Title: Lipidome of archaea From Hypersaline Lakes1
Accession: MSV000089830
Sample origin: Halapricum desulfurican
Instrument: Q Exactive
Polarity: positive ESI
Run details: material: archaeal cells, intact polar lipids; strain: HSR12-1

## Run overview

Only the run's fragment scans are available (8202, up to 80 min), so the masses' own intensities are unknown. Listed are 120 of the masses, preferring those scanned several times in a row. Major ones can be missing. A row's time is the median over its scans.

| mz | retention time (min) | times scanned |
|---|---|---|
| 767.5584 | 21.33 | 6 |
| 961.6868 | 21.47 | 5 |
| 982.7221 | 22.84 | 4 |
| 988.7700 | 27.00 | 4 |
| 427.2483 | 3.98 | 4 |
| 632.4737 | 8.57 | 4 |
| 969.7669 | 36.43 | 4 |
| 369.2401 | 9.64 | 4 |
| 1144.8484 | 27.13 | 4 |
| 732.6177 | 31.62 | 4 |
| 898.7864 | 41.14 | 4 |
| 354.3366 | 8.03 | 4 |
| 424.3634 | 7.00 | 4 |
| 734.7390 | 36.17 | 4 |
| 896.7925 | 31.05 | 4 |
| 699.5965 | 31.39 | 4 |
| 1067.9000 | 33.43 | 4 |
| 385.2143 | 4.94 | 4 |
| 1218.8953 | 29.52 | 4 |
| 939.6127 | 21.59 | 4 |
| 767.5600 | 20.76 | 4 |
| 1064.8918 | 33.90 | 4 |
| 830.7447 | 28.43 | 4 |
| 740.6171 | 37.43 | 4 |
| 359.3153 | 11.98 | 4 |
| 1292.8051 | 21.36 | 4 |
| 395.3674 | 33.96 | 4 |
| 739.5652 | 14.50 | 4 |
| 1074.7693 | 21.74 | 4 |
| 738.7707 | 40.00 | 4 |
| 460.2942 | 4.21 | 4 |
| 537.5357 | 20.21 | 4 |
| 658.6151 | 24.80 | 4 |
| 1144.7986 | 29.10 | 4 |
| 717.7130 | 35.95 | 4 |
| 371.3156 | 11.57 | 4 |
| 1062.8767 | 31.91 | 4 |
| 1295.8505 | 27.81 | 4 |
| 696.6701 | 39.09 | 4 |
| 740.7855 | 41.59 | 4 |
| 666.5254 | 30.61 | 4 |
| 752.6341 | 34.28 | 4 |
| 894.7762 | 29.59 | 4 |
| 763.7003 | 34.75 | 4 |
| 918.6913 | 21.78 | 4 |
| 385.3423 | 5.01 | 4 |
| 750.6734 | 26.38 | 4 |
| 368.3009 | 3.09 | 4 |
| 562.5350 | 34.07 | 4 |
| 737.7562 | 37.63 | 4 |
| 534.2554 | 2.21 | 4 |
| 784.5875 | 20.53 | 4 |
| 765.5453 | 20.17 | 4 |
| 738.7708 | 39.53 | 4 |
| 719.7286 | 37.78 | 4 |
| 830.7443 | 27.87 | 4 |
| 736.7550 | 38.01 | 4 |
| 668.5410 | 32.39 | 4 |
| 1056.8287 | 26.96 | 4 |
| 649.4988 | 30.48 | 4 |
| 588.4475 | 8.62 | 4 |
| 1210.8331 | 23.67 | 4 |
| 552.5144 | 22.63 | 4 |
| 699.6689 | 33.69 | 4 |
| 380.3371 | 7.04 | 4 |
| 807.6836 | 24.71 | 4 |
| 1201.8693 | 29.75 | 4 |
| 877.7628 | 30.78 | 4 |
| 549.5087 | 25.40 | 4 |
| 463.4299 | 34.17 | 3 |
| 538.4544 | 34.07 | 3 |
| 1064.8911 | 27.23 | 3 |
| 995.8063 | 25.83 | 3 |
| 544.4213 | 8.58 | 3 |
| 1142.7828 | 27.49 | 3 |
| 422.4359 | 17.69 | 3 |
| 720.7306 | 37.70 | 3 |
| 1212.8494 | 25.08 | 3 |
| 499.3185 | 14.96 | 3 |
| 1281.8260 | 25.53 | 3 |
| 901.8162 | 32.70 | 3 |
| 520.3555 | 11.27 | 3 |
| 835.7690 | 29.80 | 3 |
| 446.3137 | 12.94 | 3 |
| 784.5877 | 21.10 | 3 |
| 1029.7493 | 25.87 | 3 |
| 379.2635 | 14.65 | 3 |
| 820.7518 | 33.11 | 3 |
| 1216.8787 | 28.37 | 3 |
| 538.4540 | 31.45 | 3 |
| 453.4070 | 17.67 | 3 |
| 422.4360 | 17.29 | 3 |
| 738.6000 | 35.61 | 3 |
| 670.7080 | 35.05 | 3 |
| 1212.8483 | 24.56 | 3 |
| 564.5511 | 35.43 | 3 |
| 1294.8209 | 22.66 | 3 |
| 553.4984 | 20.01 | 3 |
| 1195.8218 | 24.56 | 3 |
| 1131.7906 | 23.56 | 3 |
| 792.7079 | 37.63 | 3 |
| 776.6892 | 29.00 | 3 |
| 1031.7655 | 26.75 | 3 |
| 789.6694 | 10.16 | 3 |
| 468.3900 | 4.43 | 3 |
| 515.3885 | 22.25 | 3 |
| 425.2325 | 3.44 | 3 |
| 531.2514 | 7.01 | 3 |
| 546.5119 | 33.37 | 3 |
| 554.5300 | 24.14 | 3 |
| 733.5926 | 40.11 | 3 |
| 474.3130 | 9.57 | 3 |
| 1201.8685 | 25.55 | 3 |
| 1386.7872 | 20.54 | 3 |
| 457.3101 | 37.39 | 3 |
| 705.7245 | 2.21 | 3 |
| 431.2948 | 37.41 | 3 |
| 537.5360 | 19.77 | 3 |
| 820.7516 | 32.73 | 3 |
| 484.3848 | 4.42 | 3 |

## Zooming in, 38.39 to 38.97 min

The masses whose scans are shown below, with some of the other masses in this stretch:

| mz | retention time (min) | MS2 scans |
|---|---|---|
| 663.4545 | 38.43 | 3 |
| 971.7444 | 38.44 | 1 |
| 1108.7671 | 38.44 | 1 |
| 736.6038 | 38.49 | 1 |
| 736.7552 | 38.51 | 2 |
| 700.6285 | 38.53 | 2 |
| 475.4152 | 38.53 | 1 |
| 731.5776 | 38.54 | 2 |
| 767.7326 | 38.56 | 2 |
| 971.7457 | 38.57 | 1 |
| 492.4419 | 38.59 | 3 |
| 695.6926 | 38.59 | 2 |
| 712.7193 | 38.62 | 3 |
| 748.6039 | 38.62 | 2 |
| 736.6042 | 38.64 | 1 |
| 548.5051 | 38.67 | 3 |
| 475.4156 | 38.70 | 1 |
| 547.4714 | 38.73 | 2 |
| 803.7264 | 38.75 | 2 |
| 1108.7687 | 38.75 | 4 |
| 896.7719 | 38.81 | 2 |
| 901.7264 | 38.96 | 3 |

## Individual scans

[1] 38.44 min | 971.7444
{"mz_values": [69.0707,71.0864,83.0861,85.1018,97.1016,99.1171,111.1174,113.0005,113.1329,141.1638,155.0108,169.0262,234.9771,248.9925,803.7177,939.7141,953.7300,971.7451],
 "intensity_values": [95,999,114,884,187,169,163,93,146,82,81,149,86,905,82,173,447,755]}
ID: Fragments with one fitting formula: 113.1329 C8H17+, 111.1174 C8H15+, 99.1171 C7H15+, 97.1016 C7H13+, 85.1018 C6H13+, 83.0861 C6H11+, 71.0864 C5H11+.

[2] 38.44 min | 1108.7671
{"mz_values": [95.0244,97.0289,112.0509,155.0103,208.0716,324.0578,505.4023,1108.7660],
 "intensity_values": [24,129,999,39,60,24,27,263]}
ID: Fragments with one fitting formula: 112.0509 C4H6N3O+, 97.0289 C5H5O2+.

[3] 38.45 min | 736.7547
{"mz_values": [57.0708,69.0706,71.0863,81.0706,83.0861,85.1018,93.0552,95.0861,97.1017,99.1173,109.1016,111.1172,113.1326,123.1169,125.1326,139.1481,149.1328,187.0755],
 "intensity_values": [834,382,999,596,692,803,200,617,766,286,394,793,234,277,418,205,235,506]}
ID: Tentative composition C48H98NO3+. Estimated probability 0.63.
Peak formulas, by exact mass: m/z 57.0708 C4H9+; m/z 69.0706 C5H9+; m/z 71.0863 C5H11+; m/z 81.0706 C6H9+; m/z 83.0861 C6H11+; m/z 85.1018 C6H13+; m/z 93.0552 C3H9O3+; m/z 95.0861 C7H11+; m/z 97.1017 C7H13+; m/z 99.1173 C7H15+; m/z 109.1016 C8H13+; m/z 111.1172 C8H15+; m/z 113.1326 C8H17+; m/z 123.1169 C9H15+; m/z 125.1326 C9H17+; m/z 139.1481 C10H19+; m/z 149.1328 C11H17+

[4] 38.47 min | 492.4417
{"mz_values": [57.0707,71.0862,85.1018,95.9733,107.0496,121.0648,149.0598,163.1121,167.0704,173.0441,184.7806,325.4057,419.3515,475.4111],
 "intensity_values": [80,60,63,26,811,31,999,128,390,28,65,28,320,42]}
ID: Likely formula C31H54O3 ([M+NH4]+, ion C31H58NO3+). Estimated probability 0.99.
Peak formulas, by exact mass: m/z 57.0707 C4H9+; m/z 71.0862 C5H11+; m/z 85.1018 C6H13+; m/z 107.0496 C7H7O+; m/z 149.0598 C9H9O2+; m/z 163.1121 C11H15O+; m/z 167.0704 C9H11O3+
Chance of each structure for C31H54O3 [M+NH4]+: octadecyl 3-(3-tert-butyl-4-hydroxyphenyl)propanoate, CCCCCCCCCCCCCCCCCCOC(=O)CCc1ccc(O)c(C(C)(C)C)c1: 62%; tetradecyl 3-(3,5-ditert-butyl-4-hydroxyphenyl)propanoate, CCCCCCCCCCCCCCOC(=O)CCc1cc(C(C)(C)C)c(O)c(C(C)(C)C)c1: 4%; something else: 34%

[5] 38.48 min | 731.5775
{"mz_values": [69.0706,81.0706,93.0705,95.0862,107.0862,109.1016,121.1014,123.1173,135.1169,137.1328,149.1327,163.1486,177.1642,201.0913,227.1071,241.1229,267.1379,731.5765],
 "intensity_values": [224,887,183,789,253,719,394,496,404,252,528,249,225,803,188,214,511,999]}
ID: Tentative composition C52H75O2+. Estimated probability 0.70. Likely class: Prenol lipids.
Peak formulas, by exact mass: m/z 69.0706 C5H9+; m/z 81.0706 C6H9+; m/z 93.0705 C7H9+; m/z 95.0862 C7H11+; m/z 107.0862 C8H11+; m/z 109.1016 C8H13+; m/z 121.1014 C9H13+; m/z 123.1173 C9H15+; m/z 135.1169 C10H15+; m/z 137.1328 C10H17+; m/z 149.1327 C11H17+; m/z 163.1486 C12H19+; m/z 177.1642 C13H21+; m/z 201.0913 C13H13O2+; m/z 227.1071 C15H15O2+; m/z 241.1229 C16H17O2+; m/z 731.5765 precursor
Chance of each structure for C52H74O2 [M+H]+: Methylmenaquinone MMK-8, CC(C)=CCCC(C)=CCCC(C)=CCCC(C)=CCCC(C)=CCCC(C)=CCCC(C)=CCCC(C)=CCC1=C(C)C(=O)c2c(C)cccc2C1=O: 14%; CC(C)=CCCC(C)=CCCC(C)=CCCC(C)=CCCC(C)=CCCC(C)=CCCC(C)=CCCC(C)=CCC1=CC(=O)c2c(C)ccc(C)c2C1=O: 12%; something else: 74%

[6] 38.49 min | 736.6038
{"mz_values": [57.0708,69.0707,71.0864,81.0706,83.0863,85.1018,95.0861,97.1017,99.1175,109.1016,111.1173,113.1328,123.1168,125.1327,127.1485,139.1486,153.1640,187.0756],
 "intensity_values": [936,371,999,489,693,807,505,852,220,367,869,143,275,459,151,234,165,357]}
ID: Fragments with one fitting formula: 153.1640 C11H21+, 139.1486 C10H19+, 127.1485 C9H19+, 125.1327 C9H17+, 113.1328 C8H17+, 111.1173 C8H15+, 109.1016 C8H13+, 99.1175 C7H15+, 97.1017 C7H13+, 95.0861 C7H11+, 85.1018 C6H13+, 83.0863 C6H11+, 81.0706 C6H9+, 71.0864 C5H11+, 69.0707 C5H9+.

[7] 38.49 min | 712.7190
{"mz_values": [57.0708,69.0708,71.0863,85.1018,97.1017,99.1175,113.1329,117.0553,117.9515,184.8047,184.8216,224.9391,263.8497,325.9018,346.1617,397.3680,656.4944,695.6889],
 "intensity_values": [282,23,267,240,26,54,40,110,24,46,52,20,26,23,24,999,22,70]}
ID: The ion is C45H94NO4+. Some main peaks are unassigned, so the spectrum may be mixed.

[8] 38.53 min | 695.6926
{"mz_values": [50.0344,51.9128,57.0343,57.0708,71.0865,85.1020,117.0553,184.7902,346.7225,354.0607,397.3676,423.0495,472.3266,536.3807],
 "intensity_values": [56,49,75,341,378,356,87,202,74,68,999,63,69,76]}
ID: Tentative composition C45H91O4+.

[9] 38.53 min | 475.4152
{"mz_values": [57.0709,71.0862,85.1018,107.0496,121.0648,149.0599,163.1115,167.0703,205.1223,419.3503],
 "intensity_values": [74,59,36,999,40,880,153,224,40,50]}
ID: Likely octadecyl 3-(3-tert-butyl-4-hydroxyphenyl)propanoate, CCCCCCCCCCCCCCCCCCOC(=O)CCc1ccc(O)c(C(C)(C)C)c1 or a close isomer (C31H54O3, [M+H]+). Estimated probability 0.71.
Peak formulas, by exact mass: m/z 57.0709 C4H9+; m/z 71.0862 C5H11+; m/z 107.0496 C7H7O+; m/z 121.0648 C8H9O+; m/z 149.0599 C9H9O2+; m/z 167.0703 C9H11O3+; m/z 205.1223 C13H17O2+

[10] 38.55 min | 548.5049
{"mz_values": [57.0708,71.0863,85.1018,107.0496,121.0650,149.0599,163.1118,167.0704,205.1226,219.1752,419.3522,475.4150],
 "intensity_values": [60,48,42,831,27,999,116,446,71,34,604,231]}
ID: Likely Irganox 1076, CCCCCCCCCCCCCCCCCCOC(=O)CCc1cc(C(C)(C)C)c(O)c(C(C)(C)C)c1 or a close isomer (C35H62O3, [M+NH4]+). Estimated probability 0.73.
Peak formulas, by exact mass: m/z 57.0708 C4H9+; m/z 71.0863 C5H11+; m/z 85.1018 C6H13+; m/z 107.0496 C7H7O+; m/z 149.0599 C9H9O2+; m/z 163.1118 C11H15O+; m/z 167.0704 C9H11O3+; m/z 205.1226 C13H17O2+

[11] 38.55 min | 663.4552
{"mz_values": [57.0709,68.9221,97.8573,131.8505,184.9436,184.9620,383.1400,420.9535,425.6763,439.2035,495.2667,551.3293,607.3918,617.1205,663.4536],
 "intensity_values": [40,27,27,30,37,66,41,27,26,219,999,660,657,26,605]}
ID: Putatively Tris(2,4-di-tert-butylphenyl)phosphate (C42H63O4P, [M+H]+): CC(C)(C)c1ccc(OP(=O)(Oc2ccc(C(C)(C)C)cc2C(C)(C)C)Oc2ccc(C(C)(C)C)cc2C(C)(C)C)c(C(C)(C)C)c1 Regioisomers cannot be ruled out by MS2.
Peak formulas, by exact mass: m/z 495.2667 C30H40O4P+; m/z 663.4536 precursor

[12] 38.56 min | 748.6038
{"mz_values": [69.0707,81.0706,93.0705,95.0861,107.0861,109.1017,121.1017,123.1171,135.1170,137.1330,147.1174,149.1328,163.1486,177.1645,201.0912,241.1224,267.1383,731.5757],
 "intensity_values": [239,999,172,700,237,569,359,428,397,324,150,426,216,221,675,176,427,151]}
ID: Likely formula C52H74O2 ([M+NH4]+, ion C52H78NO2+). Estimated probability 0.97. Likely class: Prenol lipids.
Peak formulas, by exact mass: m/z 69.0707 C5H9+; m/z 81.0706 C6H9+; m/z 93.0705 C7H9+; m/z 95.0861 C7H11+; m/z 107.0861 C8H11+; m/z 109.1017 C8H13+; m/z 121.1017 C9H13+; m/z 123.1171 C9H15+; m/z 135.1170 C10H15+; m/z 137.1330 C10H17+; m/z 147.1174 C11H15+; m/z 149.1328 C11H17+; m/z 163.1486 C12H19+; m/z 177.1645 C13H21+; m/z 201.0912 C13H13O2+; m/z 267.1383 C18H19O2+

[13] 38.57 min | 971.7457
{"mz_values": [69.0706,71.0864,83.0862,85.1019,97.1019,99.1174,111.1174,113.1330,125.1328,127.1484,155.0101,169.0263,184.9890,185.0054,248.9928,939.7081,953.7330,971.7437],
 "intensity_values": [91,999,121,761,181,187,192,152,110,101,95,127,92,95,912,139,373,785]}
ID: Fragments with one fitting formula: 127.1484 C9H19+, 125.1328 C9H17+, 113.1330 C8H17+, 111.1174 C8H15+, 99.1174 C7H15+, 97.1019 C7H13+, 85.1019 C6H13+, 83.0862 C6H11+, 71.0864 C5H11+, 69.0706 C5H9+.

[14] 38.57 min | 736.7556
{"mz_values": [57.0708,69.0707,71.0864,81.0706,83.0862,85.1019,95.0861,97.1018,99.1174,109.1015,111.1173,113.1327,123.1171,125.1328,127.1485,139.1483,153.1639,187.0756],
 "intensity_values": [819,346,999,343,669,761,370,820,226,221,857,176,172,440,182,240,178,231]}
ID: Tentative composition C48H98NO3+. Estimated probability 0.63.
Peak formulas, by exact mass: m/z 57.0708 C4H9+; m/z 69.0707 C5H9+; m/z 71.0864 C5H11+; m/z 81.0706 C6H9+; m/z 83.0862 C6H11+; m/z 85.1019 C6H13+; m/z 95.0861 C7H11+; m/z 97.1018 C7H13+; m/z 99.1174 C7H15+; m/z 109.1015 C8H13+; m/z 111.1173 C8H15+; m/z 113.1327 C8H17+; m/z 123.1171 C9H15+; m/z 125.1328 C9H17+; m/z 127.1485 C9H19+; m/z 139.1483 C10H19+; m/z 153.1639 C11H21+

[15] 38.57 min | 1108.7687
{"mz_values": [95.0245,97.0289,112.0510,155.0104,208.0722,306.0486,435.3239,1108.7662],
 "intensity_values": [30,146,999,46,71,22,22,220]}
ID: Fragments with one fitting formula: 112.0510 C4H6N3O+, 97.0289 C5H5O2+.

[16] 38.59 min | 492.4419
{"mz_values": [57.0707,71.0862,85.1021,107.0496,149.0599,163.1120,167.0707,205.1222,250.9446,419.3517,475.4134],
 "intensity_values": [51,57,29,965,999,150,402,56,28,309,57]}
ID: Likely formula C31H54O3 ([M+NH4]+, ion C31H58NO3+). Estimated probability 0.99.
Peak formulas, by exact mass: m/z 57.0707 C4H9+; m/z 71.0862 C5H11+; m/z 107.0496 C7H7O+; m/z 149.0599 C9H9O2+; m/z 163.1120 C11H15O+; m/z 167.0707 C9H11O3+
Chance of each structure for C31H54O3 [M+NH4]+: octadecyl 3-(3-tert-butyl-4-hydroxyphenyl)propanoate, CCCCCCCCCCCCCCCCCCOC(=O)CCc1ccc(O)c(C(C)(C)C)c1: 62%; tetradecyl 3-(3,5-ditert-butyl-4-hydroxyphenyl)propanoate, CCCCCCCCCCCCCCOC(=O)CCc1cc(C(C)(C)C)c(O)c(C(C)(C)C)c1: 4%; something else: 34%

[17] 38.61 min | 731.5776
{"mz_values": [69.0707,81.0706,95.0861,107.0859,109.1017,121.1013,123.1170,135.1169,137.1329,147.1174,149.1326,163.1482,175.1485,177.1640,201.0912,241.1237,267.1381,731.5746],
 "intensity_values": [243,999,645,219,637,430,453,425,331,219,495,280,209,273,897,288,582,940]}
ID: Elutes with scan 12, and together they fit one molecule, C52H74O2, as [M+NH4]+ there and [M+H]+ here. Going by this scan only: Fragments with one fitting formula: 147.1174 C11H15+, 137.1329 C10H17+, 123.1170 C9H15+, 121.1013 C9H13+, 109.1017 C8H13+, 107.0859 C8H11+, 95.0861 C7H11+, 81.0706 C6H9+, 69.0707 C5H9+.

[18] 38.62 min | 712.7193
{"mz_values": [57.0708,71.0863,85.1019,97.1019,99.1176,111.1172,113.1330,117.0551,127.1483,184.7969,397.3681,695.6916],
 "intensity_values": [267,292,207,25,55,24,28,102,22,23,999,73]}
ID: The ion is C45H94NO4+. Some main peaks are unassigned, so the spectrum may be mixed.

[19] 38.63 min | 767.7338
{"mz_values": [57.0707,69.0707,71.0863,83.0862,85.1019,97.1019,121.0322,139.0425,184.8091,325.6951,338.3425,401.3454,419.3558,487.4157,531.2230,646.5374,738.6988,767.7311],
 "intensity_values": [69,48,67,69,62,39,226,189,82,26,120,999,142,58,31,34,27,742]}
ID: Fragments with one fitting formula: 85.1019 C6H13+, 83.0862 C6H11+, 71.0863 C5H11+.

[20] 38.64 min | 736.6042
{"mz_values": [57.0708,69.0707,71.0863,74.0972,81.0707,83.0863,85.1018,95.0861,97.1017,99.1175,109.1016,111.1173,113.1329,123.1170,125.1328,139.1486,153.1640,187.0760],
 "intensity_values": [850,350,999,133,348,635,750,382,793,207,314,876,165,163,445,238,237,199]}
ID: Fragments with one fitting formula: 153.1640 C11H21+, 139.1486 C10H19+, 125.1328 C9H17+, 123.1170 C9H15+, 113.1329 C8H17+, 111.1173 C8H15+, 109.1016 C8H13+, 99.1175 C7H15+, 97.1017 C7H13+, 95.0861 C7H11+, 85.1018 C6H13+, 83.0863 C6H11+, 81.0707 C6H9+, 74.0972 C4H12N+, 71.0863 C5H11+.

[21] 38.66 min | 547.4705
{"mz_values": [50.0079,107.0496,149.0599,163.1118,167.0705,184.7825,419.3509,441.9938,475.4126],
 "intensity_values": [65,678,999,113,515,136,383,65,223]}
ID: The ion is C35H63O4+. Estimated probability 0.99.
Peak formulas, by exact mass: m/z 107.0496 C7H7O+; m/z 149.0599 C9H9O2+; m/z 163.1118 C11H15O+; m/z 167.0705 C9H11O3+

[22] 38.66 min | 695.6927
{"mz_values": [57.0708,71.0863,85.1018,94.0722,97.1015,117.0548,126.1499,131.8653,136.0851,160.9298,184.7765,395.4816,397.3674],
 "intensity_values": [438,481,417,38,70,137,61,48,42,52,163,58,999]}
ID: Tentative composition C45H91O4+. Another ion of the same compound would help confirm this. Estimated probability 0.89.
Peak formulas, by exact mass: m/z 57.0708 C4H9+; m/z 71.0863 C5H11+; m/z 85.1018 C6H13+; m/z 97.1015 C7H13+; m/z 117.0548 C5H9O3+

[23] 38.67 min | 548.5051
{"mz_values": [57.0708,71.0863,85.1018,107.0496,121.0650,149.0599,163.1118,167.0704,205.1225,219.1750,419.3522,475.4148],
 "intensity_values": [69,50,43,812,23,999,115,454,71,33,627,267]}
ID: Likely Irganox 1076, CCCCCCCCCCCCCCCCCCOC(=O)CCc1cc(C(C)(C)C)c(O)c(C(C)(C)C)c1 or a close isomer (C35H62O3, [M+NH4]+). Estimated probability 0.73. Likely class: Fatty Acyls.
Peak formulas, by exact mass: m/z 57.0708 C4H9+; m/z 71.0863 C5H11+; m/z 85.1018 C6H13+; m/z 107.0496 C7H7O+; m/z 149.0599 C9H9O2+; m/z 163.1118 C11H15O+; m/z 167.0704 C9H11O3+; m/z 205.1225 C13H17O2+

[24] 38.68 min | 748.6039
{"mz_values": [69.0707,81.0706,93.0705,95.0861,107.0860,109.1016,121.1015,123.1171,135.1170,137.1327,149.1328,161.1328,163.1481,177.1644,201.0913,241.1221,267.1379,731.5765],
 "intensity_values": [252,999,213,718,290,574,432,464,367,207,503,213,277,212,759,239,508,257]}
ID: Likely formula C52H74O2 ([M+NH4]+, ion C52H78NO2+). Estimated probability 0.97.
Peak formulas, by exact mass: m/z 69.0707 C5H9+; m/z 81.0706 C6H9+; m/z 93.0705 C7H9+; m/z 95.0861 C7H11+; m/z 107.0860 C8H11+; m/z 109.1016 C8H13+; m/z 121.1015 C9H13+; m/z 123.1171 C9H15+; m/z 135.1170 C10H15+; m/z 137.1327 C10H17+; m/z 149.1328 C11H17+; m/z 161.1328 C12H17+; m/z 163.1481 C12H19+; m/z 177.1644 C13H21+; m/z 201.0913 C13H13O2+

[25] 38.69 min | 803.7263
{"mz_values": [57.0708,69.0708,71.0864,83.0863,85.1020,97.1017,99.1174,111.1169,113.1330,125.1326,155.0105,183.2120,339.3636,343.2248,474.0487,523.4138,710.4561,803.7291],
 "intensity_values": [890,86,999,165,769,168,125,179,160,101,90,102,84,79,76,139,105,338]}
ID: Tentative composition C48H100O6P+. Estimated probability 0.56.
Peak formulas, by exact mass: m/z 57.0708 C4H9+; m/z 69.0708 C5H9+; m/z 71.0864 C5H11+; m/z 83.0863 C6H11+; m/z 85.1020 C6H13+; m/z 97.1017 C7H13+; m/z 99.1174 C7H15+; m/z 111.1169 C8H15+; m/z 113.1330 C8H17+; m/z 125.1326 C9H17+; m/z 155.0105 C3H8O5P+; m/z 183.2120 C13H27+; m/z 339.3636 C23H47O+; m/z 523.4138 C28H60O6P+; m/z 803.7291 precursor

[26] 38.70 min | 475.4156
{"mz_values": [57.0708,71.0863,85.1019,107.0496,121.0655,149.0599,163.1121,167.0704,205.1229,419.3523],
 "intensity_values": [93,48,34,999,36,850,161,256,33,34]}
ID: The ion is C31H55O3+. May be an in-source fragment. Estimated probability 1.00.
Peak formulas, by exact mass: m/z 57.0708 C4H9+; m/z 71.0863 C5H11+; m/z 107.0496 C7H7O+; m/z 149.0599 C9H9O2+; m/z 163.1121 C11H15O+; m/z 167.0704 C9H11O3+

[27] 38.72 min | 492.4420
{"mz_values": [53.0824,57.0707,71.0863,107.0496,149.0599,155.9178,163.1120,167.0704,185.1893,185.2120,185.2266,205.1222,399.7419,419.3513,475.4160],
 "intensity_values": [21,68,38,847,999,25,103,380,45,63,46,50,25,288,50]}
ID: Likely formula C31H54O3 ([M+NH4]+, ion C31H58NO3+). Estimated probability 0.99.
Peak formulas, by exact mass: m/z 57.0707 C4H9+; m/z 107.0496 C7H7O+; m/z 149.0599 C9H9O2+; m/z 163.1120 C11H15O+; m/z 167.0704 C9H11O3+; m/z 185.2266 C13H29+; m/z 475.4160 C31H55O3+ (NH3 lost)
Chance of each structure for C31H54O3 [M+NH4]+: octadecyl 3-(3-tert-butyl-4-hydroxyphenyl)propanoate, CCCCCCCCCCCCCCCCCCOC(=O)CCc1ccc(O)c(C(C)(C)C)c1: 62%; tetradecyl 3-(3,5-ditert-butyl-4-hydroxyphenyl)propanoate, CCCCCCCCCCCCCCOC(=O)CCc1cc(C(C)(C)C)c(O)c(C(C)(C)C)c1: 4%; something else: 34%

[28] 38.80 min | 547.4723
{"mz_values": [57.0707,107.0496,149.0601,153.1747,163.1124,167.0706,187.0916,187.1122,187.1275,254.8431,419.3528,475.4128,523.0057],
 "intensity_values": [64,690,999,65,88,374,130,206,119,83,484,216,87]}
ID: The ion is C35H63O4+. Estimated probability 0.99.
Peak formulas, by exact mass: m/z 57.0707 C4H9+; m/z 107.0496 C7H7O+; m/z 149.0601 C9H9O2+; m/z 163.1124 C11H15O+; m/z 167.0706 C9H11O3+; m/z 187.1122 C13H15O+; m/z 419.3528 C27H47O3+

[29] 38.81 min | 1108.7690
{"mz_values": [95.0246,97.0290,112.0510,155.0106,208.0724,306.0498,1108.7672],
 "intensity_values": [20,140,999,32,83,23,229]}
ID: Fragments with one fitting formula: 112.0510 C4H6N3O+, 97.0290 C5H5O2+.

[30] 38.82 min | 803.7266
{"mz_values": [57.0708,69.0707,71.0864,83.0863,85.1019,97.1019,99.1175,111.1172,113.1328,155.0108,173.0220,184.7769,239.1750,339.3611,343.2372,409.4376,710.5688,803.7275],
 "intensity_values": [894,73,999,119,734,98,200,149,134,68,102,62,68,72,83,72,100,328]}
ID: Tentative composition C48H100O6P+. Estimated probability 0.56.
Peak formulas, by exact mass: m/z 57.0708 C4H9+; m/z 69.0707 C5H9+; m/z 71.0864 C5H11+; m/z 83.0863 C6H11+; m/z 85.1019 C6H13+; m/z 97.1019 C7H13+; m/z 99.1175 C7H15+; m/z 111.1172 C8H15+; m/z 113.1328 C8H17+; m/z 155.0108 C3H8O5P+; m/z 173.0220 C3H10O6P+; m/z 803.7275 precursor

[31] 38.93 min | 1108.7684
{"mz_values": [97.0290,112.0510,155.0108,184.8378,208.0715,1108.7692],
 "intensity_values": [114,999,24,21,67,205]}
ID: Fragments with one fitting formula: 112.0510 C4H6N3O+, 97.0290 C5H5O2+.

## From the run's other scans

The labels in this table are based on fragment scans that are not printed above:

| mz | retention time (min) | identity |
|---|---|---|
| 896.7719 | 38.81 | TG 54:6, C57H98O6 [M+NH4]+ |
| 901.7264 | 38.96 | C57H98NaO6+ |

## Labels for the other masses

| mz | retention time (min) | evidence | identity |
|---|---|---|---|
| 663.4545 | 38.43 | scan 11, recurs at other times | putatively Tris(2,4-di-tert-butylphenyl)phosphate, C42H63O4P [M+H]+, usually a lab contaminant (perhaps background, or a peak's tail) |
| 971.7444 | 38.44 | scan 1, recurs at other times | unknown (perhaps background, or a peak's tail) |
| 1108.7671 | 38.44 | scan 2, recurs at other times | unknown (perhaps background, or a peak's tail) |
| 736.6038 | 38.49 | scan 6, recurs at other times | unknown (perhaps background, or a peak's tail) |
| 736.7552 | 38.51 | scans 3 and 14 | tentatively C48H98NO3+ |
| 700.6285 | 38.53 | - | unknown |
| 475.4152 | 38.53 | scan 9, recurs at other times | likely octadecyl 3-(3-tert-butyl-4-hydroxyphenyl)propanoate or an isomer, C31H54O3 [M+H]+, usually a lab contaminant (perhaps background, or a peak's tail) |
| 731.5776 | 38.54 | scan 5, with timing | probably [M+H]+ of the molecule that gives 748.6039 (C52H74O2) |
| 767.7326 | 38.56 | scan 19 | unknown |
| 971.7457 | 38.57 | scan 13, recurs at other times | unknown (perhaps background, or a peak's tail) |
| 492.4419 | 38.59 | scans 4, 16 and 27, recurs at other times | probably C31H54O3 [M+NH4]+ (perhaps background, or a peak's tail) |
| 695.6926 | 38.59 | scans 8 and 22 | tentatively C45H91O4+ |
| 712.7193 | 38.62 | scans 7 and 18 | probably C45H94NO4+ (the spectrum may be mixed) |
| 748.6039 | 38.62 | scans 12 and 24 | probably C52H74O2 [M+NH4]+ |
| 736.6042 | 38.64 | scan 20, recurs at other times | unknown (perhaps background, or a peak's tail) |
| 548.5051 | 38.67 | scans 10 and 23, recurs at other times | likely Irganox 1076 or an isomer, C35H62O3 [M+NH4]+, usually a lab contaminant (perhaps background, or a peak's tail) |
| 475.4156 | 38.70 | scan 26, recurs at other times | C31H55O3+ (perhaps background, or a peak's tail) |
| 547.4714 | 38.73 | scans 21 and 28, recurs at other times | C35H63O4+ (perhaps background, or a peak's tail) |
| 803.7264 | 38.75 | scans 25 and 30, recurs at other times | tentatively C48H100O6P+ (perhaps background, or a peak's tail) |
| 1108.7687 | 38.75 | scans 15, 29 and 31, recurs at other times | unknown (perhaps background, or a peak's tail) |

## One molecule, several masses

- At 38.62 min, 2 masses probably come from one molecule, C52H74O2: 748.6039 [M+NH4]+ and 731.5776 [M+H]+.